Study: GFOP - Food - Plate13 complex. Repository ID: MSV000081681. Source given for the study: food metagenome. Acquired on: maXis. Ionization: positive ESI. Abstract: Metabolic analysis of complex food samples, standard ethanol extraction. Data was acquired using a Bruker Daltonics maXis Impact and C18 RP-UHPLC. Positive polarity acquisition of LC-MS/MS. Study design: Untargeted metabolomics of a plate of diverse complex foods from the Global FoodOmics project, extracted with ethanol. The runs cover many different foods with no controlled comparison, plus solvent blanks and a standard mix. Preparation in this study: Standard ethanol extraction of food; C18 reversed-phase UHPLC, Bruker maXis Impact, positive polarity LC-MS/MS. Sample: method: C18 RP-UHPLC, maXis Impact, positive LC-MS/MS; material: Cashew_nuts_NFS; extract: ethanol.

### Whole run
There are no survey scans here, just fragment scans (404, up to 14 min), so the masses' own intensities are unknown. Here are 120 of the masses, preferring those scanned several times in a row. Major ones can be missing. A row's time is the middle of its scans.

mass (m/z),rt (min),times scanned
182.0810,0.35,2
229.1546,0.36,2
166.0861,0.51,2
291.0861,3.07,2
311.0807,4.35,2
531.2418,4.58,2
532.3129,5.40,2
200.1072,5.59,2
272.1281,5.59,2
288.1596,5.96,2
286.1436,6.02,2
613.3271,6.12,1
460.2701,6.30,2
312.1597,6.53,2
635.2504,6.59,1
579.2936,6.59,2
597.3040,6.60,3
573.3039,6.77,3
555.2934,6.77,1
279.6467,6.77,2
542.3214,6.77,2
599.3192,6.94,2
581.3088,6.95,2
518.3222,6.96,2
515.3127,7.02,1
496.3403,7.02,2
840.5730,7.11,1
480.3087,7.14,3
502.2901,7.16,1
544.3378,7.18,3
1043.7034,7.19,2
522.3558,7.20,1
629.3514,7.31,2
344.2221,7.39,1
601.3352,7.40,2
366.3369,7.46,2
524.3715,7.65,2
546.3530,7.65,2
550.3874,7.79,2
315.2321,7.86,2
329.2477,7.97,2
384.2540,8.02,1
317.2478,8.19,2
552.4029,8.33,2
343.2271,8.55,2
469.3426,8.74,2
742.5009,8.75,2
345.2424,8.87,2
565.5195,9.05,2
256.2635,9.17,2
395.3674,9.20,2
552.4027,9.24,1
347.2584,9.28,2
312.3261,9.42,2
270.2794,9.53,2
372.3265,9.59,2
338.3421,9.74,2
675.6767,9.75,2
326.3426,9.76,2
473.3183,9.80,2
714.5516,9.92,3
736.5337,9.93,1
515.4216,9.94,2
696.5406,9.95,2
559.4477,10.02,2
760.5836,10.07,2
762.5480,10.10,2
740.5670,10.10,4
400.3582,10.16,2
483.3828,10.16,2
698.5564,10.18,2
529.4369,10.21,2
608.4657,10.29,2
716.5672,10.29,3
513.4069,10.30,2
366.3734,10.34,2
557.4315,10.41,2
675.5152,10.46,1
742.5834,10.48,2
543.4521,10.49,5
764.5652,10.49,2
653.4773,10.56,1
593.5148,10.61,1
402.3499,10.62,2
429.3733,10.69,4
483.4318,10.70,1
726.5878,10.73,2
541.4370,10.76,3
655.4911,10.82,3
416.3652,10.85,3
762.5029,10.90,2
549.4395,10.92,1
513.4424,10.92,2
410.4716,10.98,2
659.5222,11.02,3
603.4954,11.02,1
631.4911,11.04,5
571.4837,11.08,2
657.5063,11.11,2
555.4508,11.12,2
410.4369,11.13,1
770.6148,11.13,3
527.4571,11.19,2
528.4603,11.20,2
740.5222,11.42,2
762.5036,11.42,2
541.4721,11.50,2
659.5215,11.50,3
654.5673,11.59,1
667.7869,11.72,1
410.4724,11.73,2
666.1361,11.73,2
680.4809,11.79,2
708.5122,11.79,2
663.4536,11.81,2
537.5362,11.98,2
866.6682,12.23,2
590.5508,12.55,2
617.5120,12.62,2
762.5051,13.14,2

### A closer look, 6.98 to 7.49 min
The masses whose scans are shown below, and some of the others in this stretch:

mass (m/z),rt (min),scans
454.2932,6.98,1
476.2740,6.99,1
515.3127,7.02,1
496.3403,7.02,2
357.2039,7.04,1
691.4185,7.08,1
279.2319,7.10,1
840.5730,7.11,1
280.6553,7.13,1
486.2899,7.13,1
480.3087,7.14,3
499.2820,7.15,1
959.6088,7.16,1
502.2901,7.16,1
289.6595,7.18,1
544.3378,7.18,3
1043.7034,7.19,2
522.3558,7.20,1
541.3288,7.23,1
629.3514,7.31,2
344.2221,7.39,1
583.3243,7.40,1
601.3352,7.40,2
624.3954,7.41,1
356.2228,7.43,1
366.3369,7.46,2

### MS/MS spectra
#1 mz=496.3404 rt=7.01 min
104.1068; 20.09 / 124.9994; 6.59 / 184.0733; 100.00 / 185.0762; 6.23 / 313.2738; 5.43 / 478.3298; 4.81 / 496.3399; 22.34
lysophosphatidylcholine; LPC 16:0; C24H50NO7P; [M+H]+.
Assigned peaks: 104.1068 C5H14NO+; 124.9994 C2H6O4P+; 184.0733 C5H15NO4P+; 313.2738 C19H37O3+; 478.3298 C24H49NO6P+ loss of H2O; 496.3399 C24H51NO7P+ precursor

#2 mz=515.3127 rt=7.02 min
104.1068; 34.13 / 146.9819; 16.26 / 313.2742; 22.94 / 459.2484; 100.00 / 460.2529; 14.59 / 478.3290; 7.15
Neutral losses: C4H8 to 459.2484. Low-mass fragments fit 104.1068 C5H14NO+. Possible markers: 104.1068 (choline).

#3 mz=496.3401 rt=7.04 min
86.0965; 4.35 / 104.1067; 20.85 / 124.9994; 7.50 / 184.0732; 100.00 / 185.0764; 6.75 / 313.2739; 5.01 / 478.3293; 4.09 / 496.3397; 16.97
Fragments are those of a lysophosphatidylcholine. Mass fits LPC 16:0, C24H50NO7P, as [M+H]+. Branching and the place of the chain on the backbone are not determined.
Assigned peaks: 86.0965 C5H12N+; 104.1067 C5H14NO+; 124.9994 C2H6O4P+; 184.0732 C5H15NO4P+; 313.2739 C19H37O3+; 478.3293 C24H49NO6P+ loss of H2O; 496.3397 C24H51NO7P+ precursor

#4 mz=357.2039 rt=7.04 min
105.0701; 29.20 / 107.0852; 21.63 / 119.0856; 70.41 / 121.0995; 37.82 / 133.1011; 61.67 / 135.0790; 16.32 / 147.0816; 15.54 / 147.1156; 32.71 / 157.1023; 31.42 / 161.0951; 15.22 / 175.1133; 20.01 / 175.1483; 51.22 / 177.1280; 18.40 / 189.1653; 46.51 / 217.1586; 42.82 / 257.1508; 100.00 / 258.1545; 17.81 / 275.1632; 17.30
Ion C20H30NaO4+, likely [M+Na]+ of C20H30O4; structure open. Confidence 0.90.
Candidates for C20H30O4 [M+Na]+, with the chance of each: Crispanone, CC=C(C)C(=O)OC1C=C(C)CCC2(O)C(C(C)C)CC(=O)C12C, p=0.18; Lapidine, CC=C(C)C(=O)OC1CC(C)=CC(=O)C2(C)CCC(O)(C(C)C)C12, p=0.09; not listed, p=0.73
Assigned peaks: 105.0701 C8H9+; 107.0852 C8H11+; 119.0856 C9H11+; 133.1011 C10H13+; 147.1156 C11H15+; 161.0951 C11H13O+; 175.1483 C13H19+; 177.1280 C12H17O+; 217.1586 C15H21O+; 257.1508 C15H22NaO2+; 275.1632 C17H23O3+ loss of C3H7NaO

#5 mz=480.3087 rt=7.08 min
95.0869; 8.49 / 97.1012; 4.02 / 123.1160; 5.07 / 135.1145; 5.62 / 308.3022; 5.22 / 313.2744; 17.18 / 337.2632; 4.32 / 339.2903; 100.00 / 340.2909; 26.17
Lipid: LPE 18:1 (C23H46NO7P, [M+H]+). Double-bond position and branching are not determined.
Assigned peaks: 97.1012 C7H13+; 123.1160 C9H15+; 313.2744 C19H37O3+

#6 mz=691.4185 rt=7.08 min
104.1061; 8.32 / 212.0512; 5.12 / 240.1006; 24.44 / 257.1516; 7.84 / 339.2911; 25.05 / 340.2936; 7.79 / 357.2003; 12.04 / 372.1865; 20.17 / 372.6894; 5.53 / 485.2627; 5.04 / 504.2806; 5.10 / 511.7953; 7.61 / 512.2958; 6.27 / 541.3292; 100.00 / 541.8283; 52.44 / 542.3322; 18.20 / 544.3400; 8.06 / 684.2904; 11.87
Ion formula probably C40H60NaO8+. This scan alone may not settle the call.

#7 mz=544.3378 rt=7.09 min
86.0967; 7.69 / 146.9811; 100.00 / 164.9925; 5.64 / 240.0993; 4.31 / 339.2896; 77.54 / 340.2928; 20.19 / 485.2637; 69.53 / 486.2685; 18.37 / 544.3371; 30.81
Ion formula C26H52NNaO7P+; adduct and structure open. Confidence 1.00. Likely class: Glycerophospholipids.
Assigned peaks: 86.0967 C5H12N+; 146.9811 C2H5NaO4P+; 164.9925 C2H7NaO5P+; 339.2896 C21H39O3+; 485.2637 C23H43NaO7P+ loss of C3H9N; 544.3371 C26H52NNaO7P+ precursor

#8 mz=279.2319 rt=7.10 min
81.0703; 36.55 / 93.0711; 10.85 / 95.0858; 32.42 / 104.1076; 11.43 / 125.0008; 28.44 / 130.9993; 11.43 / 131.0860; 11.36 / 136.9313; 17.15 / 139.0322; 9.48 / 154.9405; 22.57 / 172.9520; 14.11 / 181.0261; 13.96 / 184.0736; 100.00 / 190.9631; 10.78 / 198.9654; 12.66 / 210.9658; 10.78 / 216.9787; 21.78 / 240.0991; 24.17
Low-mass fragments fit 95.0858 C7H11+, 81.0703 C6H9+.

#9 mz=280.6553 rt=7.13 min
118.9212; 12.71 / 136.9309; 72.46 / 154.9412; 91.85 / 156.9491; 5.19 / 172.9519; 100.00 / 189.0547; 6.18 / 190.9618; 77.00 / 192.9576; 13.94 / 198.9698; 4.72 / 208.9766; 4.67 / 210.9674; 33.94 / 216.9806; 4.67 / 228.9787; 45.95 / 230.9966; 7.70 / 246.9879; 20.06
Likely inorganic or metal-containing ion. Confidence 0.80.

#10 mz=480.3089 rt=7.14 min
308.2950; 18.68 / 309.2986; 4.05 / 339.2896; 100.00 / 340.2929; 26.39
lysophosphatidylethanolamine; LPE 18:1; C23H46NO7P; [M+H]+.
Assigned peaks: 308.2950 C20H38NO+; 339.2896 C21H39O3+

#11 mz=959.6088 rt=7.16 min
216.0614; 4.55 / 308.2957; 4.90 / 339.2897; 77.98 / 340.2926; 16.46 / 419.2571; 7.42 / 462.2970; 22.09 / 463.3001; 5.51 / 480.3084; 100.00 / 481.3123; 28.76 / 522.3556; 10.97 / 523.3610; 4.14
Elutes with scan 5, and the two masses fit one molecule, C23H46NO7P, as [M+H]+ there and [2M+H]+ here. That would make the ion C46H93N2O14P2+.
Assigned peaks: 339.2897 C21H39O3+; 462.2970 C23H45NO6P+

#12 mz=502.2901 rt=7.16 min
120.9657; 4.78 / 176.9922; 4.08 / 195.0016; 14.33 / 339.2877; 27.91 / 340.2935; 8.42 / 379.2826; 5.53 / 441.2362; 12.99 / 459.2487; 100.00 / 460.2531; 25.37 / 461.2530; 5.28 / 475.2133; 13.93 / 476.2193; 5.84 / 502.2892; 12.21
Appears at about the same time as scan 5, and the two masses fit one molecule, C23H46NO7P, as [M+H]+ there and [M+Na]+ here. The ion is then C23H46NNaO7P+.
Assigned peaks: 176.9922 C3H7NaO5P+; 379.2826 C21H40NaO4+; 441.2362 C21H39NaO6P+ loss of C2H7NO; 459.2487 C21H41NaO7P+ loss of C2H5N; 502.2892 C23H46NNaO7P+ precursor

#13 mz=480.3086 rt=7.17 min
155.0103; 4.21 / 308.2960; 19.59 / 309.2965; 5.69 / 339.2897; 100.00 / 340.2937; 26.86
Fragments are those of a lysophosphatidylethanolamine. Mass fits LPE 18:1, C23H46NO7P, as [M+H]+. Double-bond position and branching are not determined.
Assigned peaks: 155.0103 C3H8O5P+; 339.2897 C21H39O3+

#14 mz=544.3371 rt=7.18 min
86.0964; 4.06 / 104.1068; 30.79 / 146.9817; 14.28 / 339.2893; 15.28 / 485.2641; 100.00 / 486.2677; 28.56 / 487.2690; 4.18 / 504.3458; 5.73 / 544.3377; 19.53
Tentative: LPC 18:1 (C26H52NO7P, [M+Na]+). The chain is known only by its carbons and double bonds.
Assigned peaks: 86.0964 C5H12N+; 104.1068 C5H14NO+; 146.9817 C2H5NaO4P+; 339.2893 C21H39O3+; 485.2641 C23H43NaO7P+ loss of C3H9N

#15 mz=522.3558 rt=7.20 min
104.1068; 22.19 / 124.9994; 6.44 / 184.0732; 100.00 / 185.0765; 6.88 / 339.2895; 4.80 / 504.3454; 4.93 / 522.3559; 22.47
Appears at about the same time as scan 14, and the two masses fit one molecule, C26H52NO7P, as [M+Na]+ there and [M+H]+ here. Fragments are those of a lysophosphatidylcholine. Mass fits LPC 18:1, C26H52NO7P, as [M+H]+.
Assigned peaks: 104.1068 C5H14NO+; 124.9994 C2H6O4P+; 184.0732 C5H15NO4P+; 339.2895 C21H39O3+; 504.3454 C26H51NO6P+ loss of H2O; 522.3559 C26H53NO7P+ precursor

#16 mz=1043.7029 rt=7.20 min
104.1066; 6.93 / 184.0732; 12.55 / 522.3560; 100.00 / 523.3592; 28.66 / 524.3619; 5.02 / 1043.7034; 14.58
Elutes with scan 15, and the two masses fit one molecule, C26H52NO7P, as [M+H]+ there and [2M+H]+ here. The ion is then C52H105N2O14P2+.

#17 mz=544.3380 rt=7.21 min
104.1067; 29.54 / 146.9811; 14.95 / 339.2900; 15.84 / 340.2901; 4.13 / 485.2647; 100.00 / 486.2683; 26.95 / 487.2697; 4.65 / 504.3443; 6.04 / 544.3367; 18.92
Appears at about the same time as scan 15, and together they fit one molecule, C26H52NO7P, as [M+H]+ there and [M+Na]+ here. Tentative: LPC 18:1 (C26H52NO7P, [M+Na]+). Double-bond position and branching are not determined.
Assigned peaks: 104.1067 C5H14NO+; 146.9811 C2H5NaO4P+; 339.2900 C21H39O3+; 485.2647 C23H43NaO7P+ loss of C3H9N; 544.3367 C26H52NNaO7P+ precursor

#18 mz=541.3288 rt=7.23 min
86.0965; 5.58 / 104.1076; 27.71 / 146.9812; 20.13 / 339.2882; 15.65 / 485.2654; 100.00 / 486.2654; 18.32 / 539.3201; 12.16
Neutral losses: C4H8 to 485.2654. Low-mass fragments fit 86.0965 C5H12N+.

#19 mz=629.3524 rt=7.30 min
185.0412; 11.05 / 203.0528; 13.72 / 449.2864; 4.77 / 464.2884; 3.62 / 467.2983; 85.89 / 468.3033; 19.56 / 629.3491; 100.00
Ion C30H54NaO12+, likely [M+Na]+ of C30H54O12; structure open. Confidence 0.96.
Candidates for C30H54O12 [M+Na]+, with the chance of each: CCCCCCCCC=CCCCCCCCC(=O)OCC1OC(CO)(OC2OC(CO)C(O)C(O)C2O)C(O)C1O, p=0.12; CCCCCCCCC=CCCCCCCCC(=O)OCC1OC(OC2OC(CO)C(O)C(O)C2O)C(O)C(O)C1O, p=0.06; CCCCCCCCC=CCCCCCCCC(=O)OC1C(O)C(CO)OC1(CO)OC1OC(CO)C(O)C(O)C1O, p=0.06; CCCCCCCCC=CCCCCCCCC(=O)OCC1OC(OC2(CO)OC(CO)C(O)C2O)C(O)C(O)C1O, p=0.06; CCCCCCCCC=CCCCCCCCC(=O)OCC1(OC2OC(CO)C(O)C(O)C2O)OC(CO)C(O)C1O, p=0.04; not listed, p=0.66
Assigned peaks: 185.0412 C6H10NaO5+; 203.0528 C6H12NaO6+; 449.2864 C24H42NaO6+; 467.2983 C24H44NaO7+; 629.3491 C30H54NaO12+ precursor

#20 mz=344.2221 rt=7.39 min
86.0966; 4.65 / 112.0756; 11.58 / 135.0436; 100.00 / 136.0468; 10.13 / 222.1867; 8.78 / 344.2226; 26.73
Neutral formula C21H29NO3 ([M+H]+); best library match Piperolein B, SMILES O=C(CCCCCCC=Cc1ccc2c(c1)OCO2)N1CCCCC1. A positional isomer or stereoisomer could give the same spectrum.
Assigned peaks: 86.0966 C5H12N+ (piece *N1CCCCC1); 112.0756 C6H10NO+ (piece *C(=O)N1CCCCC1); 135.0436 C8H7O2+; 344.2226 C21H30NO3+ precursor

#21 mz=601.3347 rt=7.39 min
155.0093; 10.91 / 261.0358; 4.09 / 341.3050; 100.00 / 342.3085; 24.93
Probably LPI 18:0, C27H53O12P, as [M+H]+. Confidence 0.78.
Assigned peaks: 155.0093 C3H8O5P+; 261.0358 C6H14O9P+; 341.3050 C21H41O3+

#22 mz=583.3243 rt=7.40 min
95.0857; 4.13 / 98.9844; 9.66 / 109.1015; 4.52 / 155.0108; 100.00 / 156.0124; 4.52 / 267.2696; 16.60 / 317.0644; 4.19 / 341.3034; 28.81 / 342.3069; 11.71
Elutes with scan 21, and the two masses fit one molecule, C27H53O12P, as [M+H]+ there and [M+H-H2O]+ here. Probably LPI 18:0, C27H53O12P, as [M+H-H2O]+. Confidence 0.78.
Assigned peaks: 95.0857 C7H11+; 98.9844 H4O4P+; 109.1015 C8H13+; 155.0108 C3H8O5P+; 341.3034 C21H41O3+

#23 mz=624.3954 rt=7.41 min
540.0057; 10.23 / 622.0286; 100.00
Ion formula C30H58NO12+; adduct and structure open. This ion alone may not settle the call. Much of the strong signal is not assigned to this ion.

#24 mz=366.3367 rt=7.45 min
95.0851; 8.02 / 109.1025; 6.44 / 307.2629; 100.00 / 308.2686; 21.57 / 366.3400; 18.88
Neutral losses: C3H9N to 307.2629. Low-mass fragments fit 95.0851 C7H11+. Formula candidates: C23H44NO2+ 0.48.

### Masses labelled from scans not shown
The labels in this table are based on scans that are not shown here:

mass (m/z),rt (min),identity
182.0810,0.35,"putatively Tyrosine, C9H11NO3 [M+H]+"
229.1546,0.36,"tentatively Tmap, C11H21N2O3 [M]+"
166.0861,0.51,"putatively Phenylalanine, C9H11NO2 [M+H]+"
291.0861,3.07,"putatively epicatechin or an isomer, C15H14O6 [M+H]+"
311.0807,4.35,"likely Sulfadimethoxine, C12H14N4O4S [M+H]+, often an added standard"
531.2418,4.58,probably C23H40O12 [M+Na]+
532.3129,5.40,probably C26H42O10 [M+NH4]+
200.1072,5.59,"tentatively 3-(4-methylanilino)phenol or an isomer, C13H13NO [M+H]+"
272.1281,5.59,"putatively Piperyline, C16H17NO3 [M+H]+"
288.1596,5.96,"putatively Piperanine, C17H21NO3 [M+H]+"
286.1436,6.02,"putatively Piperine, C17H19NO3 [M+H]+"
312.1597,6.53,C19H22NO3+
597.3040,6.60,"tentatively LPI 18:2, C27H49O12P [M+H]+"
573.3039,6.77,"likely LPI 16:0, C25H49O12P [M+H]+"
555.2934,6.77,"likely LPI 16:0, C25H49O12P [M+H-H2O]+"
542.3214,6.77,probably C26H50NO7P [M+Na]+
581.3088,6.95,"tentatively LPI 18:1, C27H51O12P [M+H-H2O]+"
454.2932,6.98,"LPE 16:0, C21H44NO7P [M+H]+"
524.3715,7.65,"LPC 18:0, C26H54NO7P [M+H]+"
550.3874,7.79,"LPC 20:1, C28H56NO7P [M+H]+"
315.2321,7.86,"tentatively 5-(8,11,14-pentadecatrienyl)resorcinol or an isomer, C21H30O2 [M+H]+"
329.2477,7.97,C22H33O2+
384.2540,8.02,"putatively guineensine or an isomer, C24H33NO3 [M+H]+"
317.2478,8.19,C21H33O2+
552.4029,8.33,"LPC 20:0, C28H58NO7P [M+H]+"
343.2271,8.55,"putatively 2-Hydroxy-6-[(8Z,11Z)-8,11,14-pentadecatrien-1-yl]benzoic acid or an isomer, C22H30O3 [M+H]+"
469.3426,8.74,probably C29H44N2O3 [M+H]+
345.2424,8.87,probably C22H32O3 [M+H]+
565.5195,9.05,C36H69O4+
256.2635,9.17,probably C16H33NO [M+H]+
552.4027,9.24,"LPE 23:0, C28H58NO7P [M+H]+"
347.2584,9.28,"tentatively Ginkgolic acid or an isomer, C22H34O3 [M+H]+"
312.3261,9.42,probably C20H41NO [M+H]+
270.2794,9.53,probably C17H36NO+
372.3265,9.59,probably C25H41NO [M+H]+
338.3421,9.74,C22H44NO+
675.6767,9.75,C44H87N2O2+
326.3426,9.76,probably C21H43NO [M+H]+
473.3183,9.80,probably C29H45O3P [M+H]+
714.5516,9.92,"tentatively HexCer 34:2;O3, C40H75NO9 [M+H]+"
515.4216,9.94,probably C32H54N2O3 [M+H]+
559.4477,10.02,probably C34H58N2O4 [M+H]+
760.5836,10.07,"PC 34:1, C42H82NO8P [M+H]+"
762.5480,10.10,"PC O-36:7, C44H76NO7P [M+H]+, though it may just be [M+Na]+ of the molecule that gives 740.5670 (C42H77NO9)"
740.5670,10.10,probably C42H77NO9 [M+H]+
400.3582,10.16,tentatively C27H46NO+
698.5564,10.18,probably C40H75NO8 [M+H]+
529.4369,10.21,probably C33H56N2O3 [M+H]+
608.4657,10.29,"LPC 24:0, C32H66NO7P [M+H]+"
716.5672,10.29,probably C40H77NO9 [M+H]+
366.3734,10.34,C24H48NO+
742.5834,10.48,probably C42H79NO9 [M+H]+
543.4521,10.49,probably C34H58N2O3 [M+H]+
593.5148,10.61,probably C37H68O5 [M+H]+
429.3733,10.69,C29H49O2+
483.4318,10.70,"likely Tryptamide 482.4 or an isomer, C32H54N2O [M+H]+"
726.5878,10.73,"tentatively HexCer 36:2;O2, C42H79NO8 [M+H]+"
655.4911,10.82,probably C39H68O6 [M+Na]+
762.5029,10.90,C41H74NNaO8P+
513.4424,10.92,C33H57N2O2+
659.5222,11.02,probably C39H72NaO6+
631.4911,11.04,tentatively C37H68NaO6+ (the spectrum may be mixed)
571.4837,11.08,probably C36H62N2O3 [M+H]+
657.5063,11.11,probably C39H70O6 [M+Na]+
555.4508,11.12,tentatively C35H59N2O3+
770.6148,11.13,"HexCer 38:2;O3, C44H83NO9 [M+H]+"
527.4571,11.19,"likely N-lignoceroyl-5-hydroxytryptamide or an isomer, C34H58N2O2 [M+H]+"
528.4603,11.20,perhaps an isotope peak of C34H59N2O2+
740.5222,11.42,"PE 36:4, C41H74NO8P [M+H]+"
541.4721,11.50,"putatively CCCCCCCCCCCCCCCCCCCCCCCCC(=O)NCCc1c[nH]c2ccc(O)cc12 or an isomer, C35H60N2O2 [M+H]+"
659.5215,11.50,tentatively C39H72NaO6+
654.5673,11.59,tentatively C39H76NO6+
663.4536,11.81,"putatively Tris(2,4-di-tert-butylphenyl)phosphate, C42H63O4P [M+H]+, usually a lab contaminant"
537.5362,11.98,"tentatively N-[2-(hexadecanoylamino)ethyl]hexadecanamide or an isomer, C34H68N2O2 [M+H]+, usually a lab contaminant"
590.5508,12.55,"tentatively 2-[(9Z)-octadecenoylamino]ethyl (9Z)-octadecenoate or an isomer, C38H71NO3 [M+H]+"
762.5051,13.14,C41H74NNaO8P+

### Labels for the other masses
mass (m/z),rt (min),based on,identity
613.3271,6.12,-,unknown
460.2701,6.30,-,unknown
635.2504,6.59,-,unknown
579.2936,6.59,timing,probably [M+H-H2O]+ of the molecule that gives 597.3040 (tentatively LPI 18:2)
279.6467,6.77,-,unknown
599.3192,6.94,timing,probably [M+H]+ of the molecule that gives 581.3088 (tentatively LPI 18:1)
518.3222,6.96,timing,probably [M+Na]+ of the molecule that gives 496.3403 (LPC 16:0)
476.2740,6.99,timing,probably [M+Na]+ of the molecule that gives 454.2932 (LPE 16:0)
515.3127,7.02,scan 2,unknown
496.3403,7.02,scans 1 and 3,"LPC 16:0, C24H50NO7P [M+H]+"
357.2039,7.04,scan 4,probably C20H30O4 [M+Na]+
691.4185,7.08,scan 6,tentatively C40H60NaO8+
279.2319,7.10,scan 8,unknown
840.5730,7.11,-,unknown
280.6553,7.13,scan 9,probably an inorganic or metal-containing ion
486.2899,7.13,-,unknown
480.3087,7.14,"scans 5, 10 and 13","LPE 18:1, C23H46NO7P [M+H]+"
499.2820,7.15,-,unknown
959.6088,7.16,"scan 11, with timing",probably [2M+H]+ of the molecule that gives 480.3087 (LPE 18:1)
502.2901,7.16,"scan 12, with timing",probably [M+Na]+ of the molecule that gives 480.3087 (LPE 18:1)
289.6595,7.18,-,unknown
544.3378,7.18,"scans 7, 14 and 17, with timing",probably [M+Na]+ of the molecule that gives 522.3558 (LPC 18:1)
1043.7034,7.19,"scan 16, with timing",probably [2M+H]+ of the molecule that gives 522.3558 (LPC 18:1)
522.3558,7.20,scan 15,"LPC 18:1, C26H52NO7P [M+H]+"
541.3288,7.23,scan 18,unknown
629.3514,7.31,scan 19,probably C30H54O12 [M+Na]+
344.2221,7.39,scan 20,"putatively Piperolein B, C21H29NO3 [M+H]+"
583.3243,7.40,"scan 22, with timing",probably [M+H-H2O]+ of the molecule that gives 601.3352 (likely LPI 18:0)
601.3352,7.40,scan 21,"likely LPI 18:0, C27H53O12P [M+H]+"
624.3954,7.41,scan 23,probably C30H58NO12+ (the spectrum may be mixed)
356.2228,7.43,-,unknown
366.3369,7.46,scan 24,unknown
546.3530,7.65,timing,probably [M+Na]+ of the molecule that gives 524.3715 (LPC 18:0)
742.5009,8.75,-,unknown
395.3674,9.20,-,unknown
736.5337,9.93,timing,probably [M+Na]+ of the molecule that gives 714.5516 (tentatively HexCer 34:2;O3)
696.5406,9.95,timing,probably [M+H-H2O]+ of the molecule that gives 714.5516 (tentatively HexCer 34:2;O3)
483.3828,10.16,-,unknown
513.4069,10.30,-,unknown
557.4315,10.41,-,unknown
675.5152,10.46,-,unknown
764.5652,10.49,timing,probably [M+Na]+ of the molecule that gives 742.5834 (C42H79NO9)
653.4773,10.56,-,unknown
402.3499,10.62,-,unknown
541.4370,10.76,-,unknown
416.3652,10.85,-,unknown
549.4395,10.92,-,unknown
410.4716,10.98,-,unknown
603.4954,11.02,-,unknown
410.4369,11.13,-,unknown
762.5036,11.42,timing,probably [M+Na]+ of the molecule that gives 740.5222 (PE 36:4)
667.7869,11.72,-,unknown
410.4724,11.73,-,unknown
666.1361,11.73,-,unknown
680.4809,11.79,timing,"probably [M+NH4]+ of the molecule that gives 663.4536 (putatively Tris(2,4-di-tert-butylphenyl)phosphate), usually a lab contaminant"
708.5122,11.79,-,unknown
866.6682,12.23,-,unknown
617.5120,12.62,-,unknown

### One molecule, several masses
- At 6.60 min, 2 masses probably come from one molecule, tentatively LPI 18:2 (C27H49O12P): 597.3040 [M+H]+ and 579.2936 [M+H-H2O]+.
- At 6.95 min, 2 masses probably come from one molecule, tentatively LPI 18:1 (C27H51O12P): 581.3088 [M+H-H2O]+ and 599.3192 [M+H]+.
- At 6.98 min, 2 masses probably come from one molecule, LPE 16:0 (C21H44NO7P): 454.2932 [M+H]+ and 476.2740 [M+Na]+.
- At 7.02 min, 2 masses probably come from one molecule, LPC 16:0 (C24H50NO7P): 496.3403 [M+H]+ and 518.3222 [M+Na]+.
- At 7.14 min, 3 masses probably come from one molecule, LPE 18:1 (C23H46NO7P): 480.3087 [M+H]+, 502.2901 [M+Na]+ and 959.6088 [2M+H]+.
- At 7.20 min, 3 masses probably come from one molecule, LPC 18:1 (C26H52NO7P): 522.3558 [M+H]+, 544.3378 [M+Na]+ and 1043.7034 [2M+H]+.
- At 7.40 min, 2 masses probably come from one molecule, likely LPI 18:0 (C27H53O12P): 601.3352 [M+H]+ and 583.3243 [M+H-H2O]+.
- At 7.65 min, 2 masses probably come from one molecule, LPC 18:0 (C26H54NO7P): 524.3715 [M+H]+ and 546.3530 [M+Na]+.
- At 9.92 min, 3 masses probably come from one molecule, tentatively HexCer 34:2;O3 (C40H75NO9): 714.5516 [M+H]+, 736.5337 [M+Na]+ and 696.5406 [M+H-H2O]+.
- At 10.48 min, 2 masses probably come from one molecule, C42H79NO9: 742.5834 [M+H]+ and 764.5652 [M+Na]+.
- At 11.42 min, 2 masses probably come from one molecule, PE 36:4 (C41H74NO8P): 740.5222 [M+H]+ and 762.5036 [M+Na]+.
- At 11.81 min, 2 masses probably come from one molecule, putatively Tris(2,4-di-tert-butylphenyl)phosphate (C42H63O4P), usually a lab contaminant: 663.4536 [M+H]+ and 680.4809 [M+NH4]+.